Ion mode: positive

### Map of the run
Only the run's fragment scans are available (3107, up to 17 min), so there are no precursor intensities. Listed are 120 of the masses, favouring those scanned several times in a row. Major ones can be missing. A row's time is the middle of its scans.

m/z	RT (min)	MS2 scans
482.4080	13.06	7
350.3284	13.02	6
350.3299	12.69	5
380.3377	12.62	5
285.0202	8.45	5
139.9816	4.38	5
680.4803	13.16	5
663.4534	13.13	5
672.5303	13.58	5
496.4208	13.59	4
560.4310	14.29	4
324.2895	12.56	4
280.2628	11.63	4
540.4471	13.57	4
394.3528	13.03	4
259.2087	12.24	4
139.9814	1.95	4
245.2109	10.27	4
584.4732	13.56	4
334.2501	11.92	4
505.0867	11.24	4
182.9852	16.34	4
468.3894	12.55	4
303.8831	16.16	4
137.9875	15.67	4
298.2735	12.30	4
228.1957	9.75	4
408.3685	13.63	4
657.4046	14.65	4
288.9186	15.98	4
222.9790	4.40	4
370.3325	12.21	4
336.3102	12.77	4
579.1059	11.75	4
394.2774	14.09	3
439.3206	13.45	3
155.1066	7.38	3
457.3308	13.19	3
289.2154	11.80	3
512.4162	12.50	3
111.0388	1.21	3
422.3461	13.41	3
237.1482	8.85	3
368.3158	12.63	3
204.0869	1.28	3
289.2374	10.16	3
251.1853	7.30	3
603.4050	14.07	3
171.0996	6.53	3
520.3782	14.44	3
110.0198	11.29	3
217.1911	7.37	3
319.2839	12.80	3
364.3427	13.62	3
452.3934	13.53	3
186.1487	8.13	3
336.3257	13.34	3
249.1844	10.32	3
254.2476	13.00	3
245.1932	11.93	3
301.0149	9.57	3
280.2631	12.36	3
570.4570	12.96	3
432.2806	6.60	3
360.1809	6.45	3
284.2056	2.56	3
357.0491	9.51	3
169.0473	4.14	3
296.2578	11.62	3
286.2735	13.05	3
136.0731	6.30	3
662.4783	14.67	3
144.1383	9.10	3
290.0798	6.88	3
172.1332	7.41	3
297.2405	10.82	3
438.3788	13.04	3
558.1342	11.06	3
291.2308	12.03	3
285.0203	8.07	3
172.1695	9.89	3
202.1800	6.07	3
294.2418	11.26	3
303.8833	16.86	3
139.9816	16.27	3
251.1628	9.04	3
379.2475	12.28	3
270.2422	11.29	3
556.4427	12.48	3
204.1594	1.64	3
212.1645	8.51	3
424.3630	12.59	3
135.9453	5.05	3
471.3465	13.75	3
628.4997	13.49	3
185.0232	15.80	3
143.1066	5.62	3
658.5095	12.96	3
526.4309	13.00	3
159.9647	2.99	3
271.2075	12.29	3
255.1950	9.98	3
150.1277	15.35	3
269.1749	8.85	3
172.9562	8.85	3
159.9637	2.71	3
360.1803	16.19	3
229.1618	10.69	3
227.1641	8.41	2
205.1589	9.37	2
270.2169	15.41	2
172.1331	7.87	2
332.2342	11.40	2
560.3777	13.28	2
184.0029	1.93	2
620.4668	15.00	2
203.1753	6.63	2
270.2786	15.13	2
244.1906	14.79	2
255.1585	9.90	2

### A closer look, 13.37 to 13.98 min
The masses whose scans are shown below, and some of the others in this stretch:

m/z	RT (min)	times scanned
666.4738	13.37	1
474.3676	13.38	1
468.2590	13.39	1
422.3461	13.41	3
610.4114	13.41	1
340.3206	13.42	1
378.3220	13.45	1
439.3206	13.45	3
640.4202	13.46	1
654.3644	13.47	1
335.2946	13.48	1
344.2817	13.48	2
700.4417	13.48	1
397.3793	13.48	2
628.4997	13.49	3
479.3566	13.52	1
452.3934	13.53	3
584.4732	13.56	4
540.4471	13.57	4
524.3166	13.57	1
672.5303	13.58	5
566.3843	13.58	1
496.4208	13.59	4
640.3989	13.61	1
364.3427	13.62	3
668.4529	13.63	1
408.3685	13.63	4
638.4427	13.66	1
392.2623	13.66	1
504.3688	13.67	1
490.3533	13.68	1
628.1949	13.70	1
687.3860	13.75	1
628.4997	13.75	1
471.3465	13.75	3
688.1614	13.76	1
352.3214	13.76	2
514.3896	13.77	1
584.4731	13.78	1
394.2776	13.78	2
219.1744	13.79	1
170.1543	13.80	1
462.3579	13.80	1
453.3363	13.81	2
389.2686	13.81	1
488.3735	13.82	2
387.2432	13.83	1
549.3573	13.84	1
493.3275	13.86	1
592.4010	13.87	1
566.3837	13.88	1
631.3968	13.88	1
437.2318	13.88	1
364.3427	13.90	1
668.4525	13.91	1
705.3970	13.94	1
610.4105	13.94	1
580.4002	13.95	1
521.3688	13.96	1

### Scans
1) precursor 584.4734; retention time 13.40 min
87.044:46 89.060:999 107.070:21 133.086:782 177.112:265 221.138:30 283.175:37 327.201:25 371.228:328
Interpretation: [M+NH4]+ of C30H62O9; a weak lead is CCCCCCCCCCCCCCOCCOCCOCCOCCOCCOCCOCCOCCO or something close to it.
Fragment ions: 87.044 C4H7O2+; 89.060 C4H9O2+; 133.086 C6H13O3+; 177.112 C8H17O4+; 371.228 C16H35O9+

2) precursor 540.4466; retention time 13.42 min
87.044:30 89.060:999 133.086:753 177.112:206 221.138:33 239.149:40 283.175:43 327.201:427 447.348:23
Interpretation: [M+NH4]+ of C28H58O8; a weak lead is CCCCCCCCCCCCCCOCCOCCOCCOCCOCCOCCOCCO or something close to it.
Fragment ions: 283.175 C12H27O7+; 327.201 C14H31O8+

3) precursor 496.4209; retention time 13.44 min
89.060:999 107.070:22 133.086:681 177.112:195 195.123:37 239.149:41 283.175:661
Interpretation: Likely formula C26H54O7 ([M+NH4]+, ion C26H58NO7+).
Fragment ions: 239.149 C10H23O6+; 283.175 C12H27O7+

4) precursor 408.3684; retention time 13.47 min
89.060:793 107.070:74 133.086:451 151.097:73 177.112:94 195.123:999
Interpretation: [M+NH4]+ of C22H46O5; a weak lead is 2-[2-[2-(2-tetradecoxyethoxy)ethoxy]ethoxy]ethanol, CCCCCCCCCCCCCCOCCOCCOCCOCCO or something close to it.
Fragment ions: 107.070 C4H11O3+; 151.097 C6H15O4+; 195.123 C8H19O5+

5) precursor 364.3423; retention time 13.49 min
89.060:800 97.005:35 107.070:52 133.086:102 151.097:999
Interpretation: [M+NH4]+ of C20H42O4; a weak lead is 2-[2-(2-tetradecoxyethoxy)ethoxy]ethanol, CCCCCCCCCCCCCCOCCOCCOCCO or something close to it. Likely class: Organooxygen compounds.
Fragment ions: 107.070 C4H11O3+; 151.097 C6H15O4+

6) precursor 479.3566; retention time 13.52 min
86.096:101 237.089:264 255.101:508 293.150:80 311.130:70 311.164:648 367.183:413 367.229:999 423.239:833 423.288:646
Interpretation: Fragments with one fitting formula: 86.096 C5H12N+.

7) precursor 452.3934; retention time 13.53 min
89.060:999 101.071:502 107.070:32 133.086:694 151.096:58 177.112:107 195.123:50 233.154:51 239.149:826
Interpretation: [M+NH4]+ of C24H50O6; a weak lead is CCCCCCCCCCCCCCOCCOCCOCCOCCOCCO or something close to it.
Fragment ions: 151.096 C6H15O4+; 195.123 C8H19O5+; 239.149 C10H23O6+

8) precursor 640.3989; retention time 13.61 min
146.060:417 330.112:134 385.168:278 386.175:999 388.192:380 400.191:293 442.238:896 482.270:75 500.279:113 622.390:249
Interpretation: Tentative formulas, best first: C41H54NO5+ 0.79. Under C41H54NO5+: fragments: 622.390 C41H52NO4+, 500.279 C32H38NO4+, 482.270 C32H36NO3+, 442.238 C29H32NO3+, 400.191 C26H26NO3+, 388.192 C25H26NO3+, 386.175 C25H24NO3+, 330.112 C21H16NO3+, 146.060 C9H8NO+. Mass differences fit H2O to 622.390.

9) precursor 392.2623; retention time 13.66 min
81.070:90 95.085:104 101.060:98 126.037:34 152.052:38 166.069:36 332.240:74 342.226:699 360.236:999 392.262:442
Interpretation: Ion formula probably C23H38NO2S+.
Fragment ions: 81.070 C6H9+; 95.085 C7H11+; 101.060 C5H9O2+; 332.240 C21H34NS+ loss of C2H4O2; 342.226 C22H32NS+; 360.236 C22H34NOS+ loss of CH4O; 392.262 C23H38NO2S+ (precursor)

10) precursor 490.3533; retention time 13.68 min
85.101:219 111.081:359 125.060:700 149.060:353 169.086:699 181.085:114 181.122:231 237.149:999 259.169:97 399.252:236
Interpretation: Tentative formulas, best first: C29H48NO5+ 0.81. Under C29H48NO5+: peaks explained: 259.169 C17H23O2+, 237.149 C14H21O3+, 181.122 C11H17O2+, 181.085 C10H13O3+, 169.086 C9H13O3+, 149.060 C9H9O2+, 125.060 C7H9O2+, 111.081 C7H11O+, 85.101 C6H13+.

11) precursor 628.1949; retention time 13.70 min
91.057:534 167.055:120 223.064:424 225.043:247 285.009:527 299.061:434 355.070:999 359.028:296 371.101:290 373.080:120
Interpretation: Likely siloxane background ion.

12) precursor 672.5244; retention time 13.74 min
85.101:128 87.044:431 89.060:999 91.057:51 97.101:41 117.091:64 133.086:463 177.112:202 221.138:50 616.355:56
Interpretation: Likely formula C34H70O11 ([M+NH4]+, ion C34H74NO11+).
Fragment ions: 85.101 C6H13+; 87.044 C4H7O2+; 89.060 C4H9O2+; 97.101 C7H13+; 117.091 C6H13O2+; 133.086 C6H13O3+; 177.112 C8H17O4+; 221.138 C10H21O5+
Possible structures for C34H70O11 [M+NH4]+ (probability): CCCCCCCCCCCCCCOCCOCCOCCOCCOCCOCCOCCOCCOCCOCCO, p=0.28; CCCCCCCCCCCCC(C)OCCOCCOCCOCCOCCOCCOCCOCCOCCOCCO (in silico), p=0.05; other, p=0.67

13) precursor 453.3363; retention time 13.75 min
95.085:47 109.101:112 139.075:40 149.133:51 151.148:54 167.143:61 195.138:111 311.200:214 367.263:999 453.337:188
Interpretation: Composition C30H45O3+; not identified further.
Fragment ions: 95.085 C7H11+; 109.101 C8H13+; 139.075 C8H11O2+; 149.133 C11H17+; 151.148 C11H19+; 167.143 C11H19O+; 195.138 C12H19O2+; 311.200 C21H27O2+; 367.263 C25H35O2+ loss of C5H10O; 453.337 C30H45O3+ (precursor)

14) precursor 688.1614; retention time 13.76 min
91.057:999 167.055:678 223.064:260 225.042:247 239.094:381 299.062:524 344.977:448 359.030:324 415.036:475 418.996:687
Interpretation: Likely siloxane background ion.

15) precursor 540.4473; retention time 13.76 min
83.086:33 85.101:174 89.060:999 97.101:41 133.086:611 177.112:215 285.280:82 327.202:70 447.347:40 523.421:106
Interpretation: [M+NH4]+ of C28H58O8; a weak lead is CCCCCCCCCCCCCCOCCOCCOCCOCCOCCOCCOCCO or something close to it.
Fragment ions: 85.101 C6H13+; 97.101 C7H13+; 285.280 C18H37O2+; 327.202 C14H31O8+; 523.421 C28H59O8+ loss of NH3

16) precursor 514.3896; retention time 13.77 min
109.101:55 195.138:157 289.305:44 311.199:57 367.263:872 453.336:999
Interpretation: Composition C32H52NO4+; not identified further.
Fragment ions: 109.101 C8H13+; 195.138 C12H19O2+; 311.199 C21H27O2+; 367.263 C25H35O2+; 453.336 C30H45O3+ loss of C2H7NO

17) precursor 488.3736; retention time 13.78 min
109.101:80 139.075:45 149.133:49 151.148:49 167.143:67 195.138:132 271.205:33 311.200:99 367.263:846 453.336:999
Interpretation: Likely formula C30H46O4 ([M+NH4]+, ion C30H50NO4+).
Fragment ions: 109.101 C8H13+; 139.075 C8H11O2+; 149.133 C11H17+; 151.148 C11H19+; 167.143 C11H19O+; 195.138 C12H19O2+; 453.336 C30H45O3+ loss of H2O + NH3

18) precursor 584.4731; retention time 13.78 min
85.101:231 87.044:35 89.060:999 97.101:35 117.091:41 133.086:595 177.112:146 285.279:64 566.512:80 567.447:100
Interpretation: [M+NH4]+ of C30H62O9; a weak lead is CCCCCCCCCCCCCCOCCOCCOCCOCCOCCOCCOCCOCCO or something close to it.
Fragment ions: 85.101 C6H13+; 89.060 C4H9O2+; 117.091 C6H13O2+; 133.086 C6H13O3+; 177.112 C8H17O4+; 285.279 C18H37O2+; 567.447 C30H63O9+ loss of NH3

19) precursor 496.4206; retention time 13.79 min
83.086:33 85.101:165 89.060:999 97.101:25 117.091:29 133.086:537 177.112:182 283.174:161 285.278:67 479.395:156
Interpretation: [M+NH4]+ of C26H54O7; a weak lead is 3,6,9,12,15,18-Hexaoxadotriacontan-1-ol, CCCCCCCCCCCCCCOCCOCCOCCOCCOCCOCCO or something close to it.
Fragment ions: 85.101 C6H13+; 283.174 C12H27O7+; 479.395 C26H55O7+ loss of NH3

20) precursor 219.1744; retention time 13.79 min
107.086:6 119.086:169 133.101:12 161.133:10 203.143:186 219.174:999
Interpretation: Composition C15H23O+; not identified further.
Fragment ions: 119.086 C9H11+; 133.101 C10H13+ loss of C5H10O; 161.133 C12H17+ loss of C3H6O; 203.143 C14H19O+ loss of CH4; 219.174 C15H23O+ (precursor)

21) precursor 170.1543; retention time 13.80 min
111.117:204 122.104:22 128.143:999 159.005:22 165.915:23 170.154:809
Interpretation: Likely formula C10H19NO ([M+H]+, ion C10H20NO+).
Fragment ions: 111.117 C8H15+ loss of C2H5NO; 128.143 C8H18N+ loss of C2H2O; 170.154 C10H20NO+ (precursor)

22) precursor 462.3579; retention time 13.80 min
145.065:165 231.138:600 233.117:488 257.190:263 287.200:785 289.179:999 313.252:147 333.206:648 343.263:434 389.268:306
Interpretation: Likely formula C28H44O4 ([M+NH4]+, ion C28H48NO4+).
Fragment ions: 145.065 C10H9O+; 231.138 C15H19O2+; 233.117 C14H17O3+; 257.190 C18H25O+; 287.200 C19H27O2+; 289.179 C18H25O3+; 313.252 C22H33O+; 333.206 C20H29O4+; 343.263 C23H35O2+; 389.268 C24H37O4+ loss of C4H11N

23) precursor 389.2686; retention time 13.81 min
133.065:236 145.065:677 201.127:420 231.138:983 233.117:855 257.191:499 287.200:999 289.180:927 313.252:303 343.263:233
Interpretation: Composition C24H37O4+; not identified further.
Fragment ions: 133.065 C9H9O+; 145.065 C10H9O+; 201.127 C14H17O+; 231.138 C15H19O2+; 233.117 C14H17O3+; 257.191 C18H25O+; 287.200 C19H27O2+; 289.180 C18H25O3+; 313.252 C22H33O+ loss of C2H4O3; 343.263 C23H35O2+ loss of CH2O2

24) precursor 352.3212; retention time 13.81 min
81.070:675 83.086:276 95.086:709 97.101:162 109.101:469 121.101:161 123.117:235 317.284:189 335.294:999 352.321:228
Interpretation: Likely formula C22H38O2 ([M+NH4]+, ion C22H42NO2+).
Fragment ions: 81.070 C6H9+; 83.086 C6H11+; 95.086 C7H11+; 97.101 C7H13+; 109.101 C8H13+; 121.101 C9H13+; 123.117 C9H15+; 317.284 C22H37O+ loss of H2O + NH3; 335.294 C22H39O2+ loss of NH3; 352.321 C22H42NO2+ (precursor)

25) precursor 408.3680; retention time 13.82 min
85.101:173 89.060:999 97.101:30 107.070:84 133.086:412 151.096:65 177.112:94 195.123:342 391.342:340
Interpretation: [M+NH4]+ of C22H46O5; a weak lead is 2-[2-[2-(2-tetradecoxyethoxy)ethoxy]ethoxy]ethanol, CCCCCCCCCCCCCCOCCOCCOCCOCCO or something close to it. Likely class: Organooxygen compounds.
Fragment ions: 85.101 C6H13+; 107.070 C4H11O3+; 151.096 C6H15O4+; 195.123 C8H19O5+; 391.342 C22H47O5+ loss of NH3

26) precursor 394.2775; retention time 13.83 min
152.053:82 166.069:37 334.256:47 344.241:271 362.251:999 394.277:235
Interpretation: Tentative formulas, best first: C23H40NO2S+ 0.90. The first would be C23H39NO2S as [M+H]+. Under C23H40NO2S+: fragment formulas: 362.251 C22H36NOS+, 344.241 C22H34NS+, 334.256 C21H36NS+, 152.053 C8H10NS+. Mass differences fit CH4O to 362.251.

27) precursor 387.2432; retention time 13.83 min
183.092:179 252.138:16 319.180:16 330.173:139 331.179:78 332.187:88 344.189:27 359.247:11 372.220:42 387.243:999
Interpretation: Composition C26H31N2O+; not identified further.
Fragment ions: 183.092 C12H11N2+; 252.138 C17H18NO+; 319.180 C21H23N2O+ loss of C5H8; 330.173 C22H22N2O+•; 331.179 C22H23N2O+ loss of C4H8; 332.187 C22H24N2O+•; 344.189 C23H24N2O+•; 359.247 C25H31N2+ loss of CO; 372.220 C25H28N2O+•; 387.243 C26H31N2O+ (precursor)
Possible structures for C26H30N2O [M+H]+ (probability): CC(C)(C)C1=CC(=Nc2ccc(Nc3ccccc3)cc2)C=C(C(C)(C)C)C1=O, p=0.18; other, p=0.82

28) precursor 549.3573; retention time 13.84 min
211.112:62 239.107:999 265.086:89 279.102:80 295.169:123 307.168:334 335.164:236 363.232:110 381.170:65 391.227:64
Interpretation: Likely formula C35H48O5 ([M+H]+, ion C35H49O5+).
Fragment ions: 211.112 C15H15O+; 239.107 C16H15O2+; 265.086 C17H13O3+; 279.102 C18H15O3+; 295.169 C20H23O2+; 307.168 C21H23O2+; 335.164 C22H23O3+; 363.232 C25H31O2+; 381.170 C23H25O5+; 391.227 C26H31O3+

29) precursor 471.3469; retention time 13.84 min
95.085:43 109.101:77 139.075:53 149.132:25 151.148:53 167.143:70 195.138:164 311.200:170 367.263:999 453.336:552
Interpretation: Comes out with scan 17, and the two masses fit one molecule, C30H46O4, as [M+NH4]+ there and [M+H]+ here. That would make the ion C30H47O4+.
Fragment ions: 95.085 C7H11+; 109.101 C8H13+; 139.075 C8H11O2+; 151.148 C11H19+; 167.143 C11H19O+; 195.138 C12H19O2+; 311.200 C21H27O2+; 367.263 C25H35O2+; 453.336 C30H45O3+ loss of H2O

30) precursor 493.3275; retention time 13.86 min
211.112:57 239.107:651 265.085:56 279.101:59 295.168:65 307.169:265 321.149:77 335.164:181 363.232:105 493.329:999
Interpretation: Appears at about the same time as scan 17, and the two masses fit one molecule, C30H46O4, as [M+NH4]+ there and [M+Na]+ here. That would make the ion C30H46NaO4+.
Fragment ions: 211.112 C15H15O+; 239.107 C16H15O2+; 493.329 C30H46NaO4+ (precursor)

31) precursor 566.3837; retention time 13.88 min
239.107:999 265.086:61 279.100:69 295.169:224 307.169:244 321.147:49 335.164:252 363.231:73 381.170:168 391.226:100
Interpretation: Appears at about the same time as scan 28, and together they fit one molecule, C35H48O5, as [M+H]+ there and [M+NH4]+ here. The ion is then C35H52NO5+.
Fragment ions: 239.107 C16H15O2+; 265.086 C17H13O3+; 279.100 C18H15O3+; 295.169 C20H23O2+; 307.169 C21H23O2+; 321.147 C21H21O3+; 335.164 C22H23O3+; 363.231 C25H31O2+; 381.170 C23H25O5+; 391.226 C26H31O3+

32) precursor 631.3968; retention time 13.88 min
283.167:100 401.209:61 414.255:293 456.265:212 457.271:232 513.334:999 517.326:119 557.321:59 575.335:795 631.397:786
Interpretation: Tentative formulas, best first: C38H56NaO6+ 0.08. Mass differences fit C4H8 to 575.335.

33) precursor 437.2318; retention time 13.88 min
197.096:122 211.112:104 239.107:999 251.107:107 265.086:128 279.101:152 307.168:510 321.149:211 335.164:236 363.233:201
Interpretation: Ion formula probably C27H33O5+.
Fragment ions: 197.096 C14H13O+; 211.112 C15H15O+; 239.107 C16H15O2+; 251.107 C17H15O2+; 265.086 C17H13O3+; 279.101 C18H15O3+; 307.168 C21H23O2+; 321.149 C21H21O3+; 335.164 C22H23O3+; 363.233 C25H31O2+ loss of C2H2O3

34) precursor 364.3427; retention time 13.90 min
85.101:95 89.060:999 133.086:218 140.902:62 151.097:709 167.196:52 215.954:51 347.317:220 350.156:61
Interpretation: [M+NH4]+ of C20H42O4; a weak lead is 2-[2-(2-tetradecoxyethoxy)ethoxy]ethanol, CCCCCCCCCCCCCCOCCOCCOCCO or something close to it.
Fragment ions: 85.101 C6H13+; 151.097 C6H15O4+; 347.317 C20H43O4+ loss of NH3

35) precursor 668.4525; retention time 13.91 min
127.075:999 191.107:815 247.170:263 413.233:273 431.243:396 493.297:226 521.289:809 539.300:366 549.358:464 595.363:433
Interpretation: Likely formula C40H58O7 ([M+NH4]+, ion C40H62NO7+).
Fragment ions: 127.075 C7H11O2+; 191.107 C12H15O2+; 247.170 C16H23O2+; 413.233 C25H33O5+; 431.243 C25H35O6+; 493.297 C31H41O5+; 539.300 C32H43O7+; 549.358 C35H49O5+; 595.363 C36H51O7+ loss of C4H11N

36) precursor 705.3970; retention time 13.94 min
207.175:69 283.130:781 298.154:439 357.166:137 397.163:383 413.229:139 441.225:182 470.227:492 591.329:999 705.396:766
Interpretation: Tentative formulas, best first: C44H51F2N4O2+ 0.73; C40H58NaO9+ 0.26. The first would be C44H50F2N4O2 as [M+H]+. Under C44H51F2N4O2+: assigned product ions: 591.329 C38H41F2N4+, 298.154 C17H20N3O2+, 283.130 C19H17F2+.

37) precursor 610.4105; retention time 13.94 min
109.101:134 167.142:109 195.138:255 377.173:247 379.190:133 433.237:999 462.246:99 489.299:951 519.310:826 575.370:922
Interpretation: Ion formula probably C37H56NO6+. Much of the strong signal is not assigned to this ion.

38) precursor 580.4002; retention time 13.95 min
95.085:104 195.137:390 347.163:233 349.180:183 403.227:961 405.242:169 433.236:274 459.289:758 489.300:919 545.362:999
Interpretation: Mass differences fit H2O + NH3 to 545.362. Fragments with one fitting formula: 95.085 C7H11+.

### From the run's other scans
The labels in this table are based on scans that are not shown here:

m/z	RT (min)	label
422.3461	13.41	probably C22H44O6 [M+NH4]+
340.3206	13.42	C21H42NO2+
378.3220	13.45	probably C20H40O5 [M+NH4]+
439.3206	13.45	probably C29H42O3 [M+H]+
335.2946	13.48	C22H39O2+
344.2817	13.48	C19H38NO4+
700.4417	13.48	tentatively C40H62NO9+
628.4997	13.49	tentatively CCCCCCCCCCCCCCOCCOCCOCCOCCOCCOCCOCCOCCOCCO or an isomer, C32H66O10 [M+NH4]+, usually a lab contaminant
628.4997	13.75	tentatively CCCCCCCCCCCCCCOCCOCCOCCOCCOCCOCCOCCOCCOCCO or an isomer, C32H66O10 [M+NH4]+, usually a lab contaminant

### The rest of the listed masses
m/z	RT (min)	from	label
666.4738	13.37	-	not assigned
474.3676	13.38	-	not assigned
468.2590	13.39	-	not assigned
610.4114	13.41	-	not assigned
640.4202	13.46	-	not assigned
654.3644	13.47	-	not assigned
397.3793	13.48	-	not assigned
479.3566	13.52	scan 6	not assigned
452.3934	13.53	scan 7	tentatively CCCCCCCCCCCCCCOCCOCCOCCOCCOCCO or an isomer, C24H50O6 [M+NH4]+, usually a lab contaminant
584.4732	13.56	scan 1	tentatively CCCCCCCCCCCCCCOCCOCCOCCOCCOCCOCCOCCOCCO or an isomer, C30H62O9 [M+NH4]+, usually a lab contaminant
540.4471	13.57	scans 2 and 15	tentatively CCCCCCCCCCCCCCOCCOCCOCCOCCOCCOCCOCCO or an isomer, C28H58O8 [M+NH4]+, usually a lab contaminant
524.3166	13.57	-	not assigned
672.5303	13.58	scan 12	probably C34H70O11 [M+NH4]+
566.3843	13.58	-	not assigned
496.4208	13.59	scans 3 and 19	tentatively 3,6,9,12,15,18-Hexaoxadotriacontan-1-ol or an isomer, C26H54O7 [M+NH4]+, usually a lab contaminant
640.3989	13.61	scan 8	not assigned
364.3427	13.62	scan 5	tentatively 2-[2-(2-tetradecoxyethoxy)ethoxy]ethanol or an isomer, C20H42O4 [M+NH4]+, usually a lab contaminant
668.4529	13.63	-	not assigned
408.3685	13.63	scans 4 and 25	tentatively 2-[2-[2-(2-tetradecoxyethoxy)ethoxy]ethoxy]ethanol or an isomer, C22H46O5 [M+NH4]+, usually a lab contaminant
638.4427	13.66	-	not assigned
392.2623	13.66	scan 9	tentatively C23H38NO2S+
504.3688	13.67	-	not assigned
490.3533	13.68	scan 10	not assigned
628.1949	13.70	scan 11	probably a siloxane background ion
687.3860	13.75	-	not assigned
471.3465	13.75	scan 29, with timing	probably [M+H]+ of the molecule that gives 488.3735 (C30H46O4)
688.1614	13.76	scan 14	probably a siloxane background ion
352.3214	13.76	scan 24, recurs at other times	probably C22H38O2 [M+NH4]+ (perhaps background, or a peak's tail)
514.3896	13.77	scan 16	C32H52NO4+
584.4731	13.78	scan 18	tentatively CCCCCCCCCCCCCCOCCOCCOCCOCCOCCOCCOCCOCCO or an isomer, C30H62O9 [M+NH4]+, usually a lab contaminant
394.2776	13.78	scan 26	not assigned
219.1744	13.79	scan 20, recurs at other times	C15H23O+ (perhaps background, or a peak's tail)
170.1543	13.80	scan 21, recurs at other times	probably C10H19NO [M+H]+ (perhaps background, or a peak's tail)
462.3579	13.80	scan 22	probably C28H44O4 [M+NH4]+
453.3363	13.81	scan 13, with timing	probably [M+H-H2O]+ of the molecule that gives 488.3735 (C30H46O4)
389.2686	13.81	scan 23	C24H37O4+
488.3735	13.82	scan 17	probably C30H46O4 [M+NH4]+
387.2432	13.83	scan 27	C26H31N2O+
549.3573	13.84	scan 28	probably C35H48O5 [M+H]+
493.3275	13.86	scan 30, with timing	probably [M+Na]+ of the molecule that gives 488.3735 (C30H46O4)
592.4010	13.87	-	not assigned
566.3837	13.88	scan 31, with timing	probably [M+NH4]+ of the molecule that gives 549.3573 (C35H48O5)
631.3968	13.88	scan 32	not assigned
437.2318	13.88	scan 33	tentatively C27H33O5+
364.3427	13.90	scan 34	tentatively 2-[2-(2-tetradecoxyethoxy)ethoxy]ethanol or an isomer, C20H42O4 [M+NH4]+, usually a lab contaminant
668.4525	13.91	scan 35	probably C40H58O7 [M+NH4]+
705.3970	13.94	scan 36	not assigned
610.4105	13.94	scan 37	tentatively C37H56NO6+ (the spectrum may be mixed)
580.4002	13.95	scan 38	not assigned
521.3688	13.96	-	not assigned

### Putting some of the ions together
- At 13.82 min, 4 masses probably come from one molecule, C30H46O4: 488.3735 [M+NH4]+, 471.3465 [M+H]+, 493.3275 [M+Na]+ and 453.3363 [M+H-H2O]+.
- At 13.84 min, 2 masses probably come from one molecule, C35H48O5: 549.3573 [M+H]+ and 566.3837 [M+NH4]+.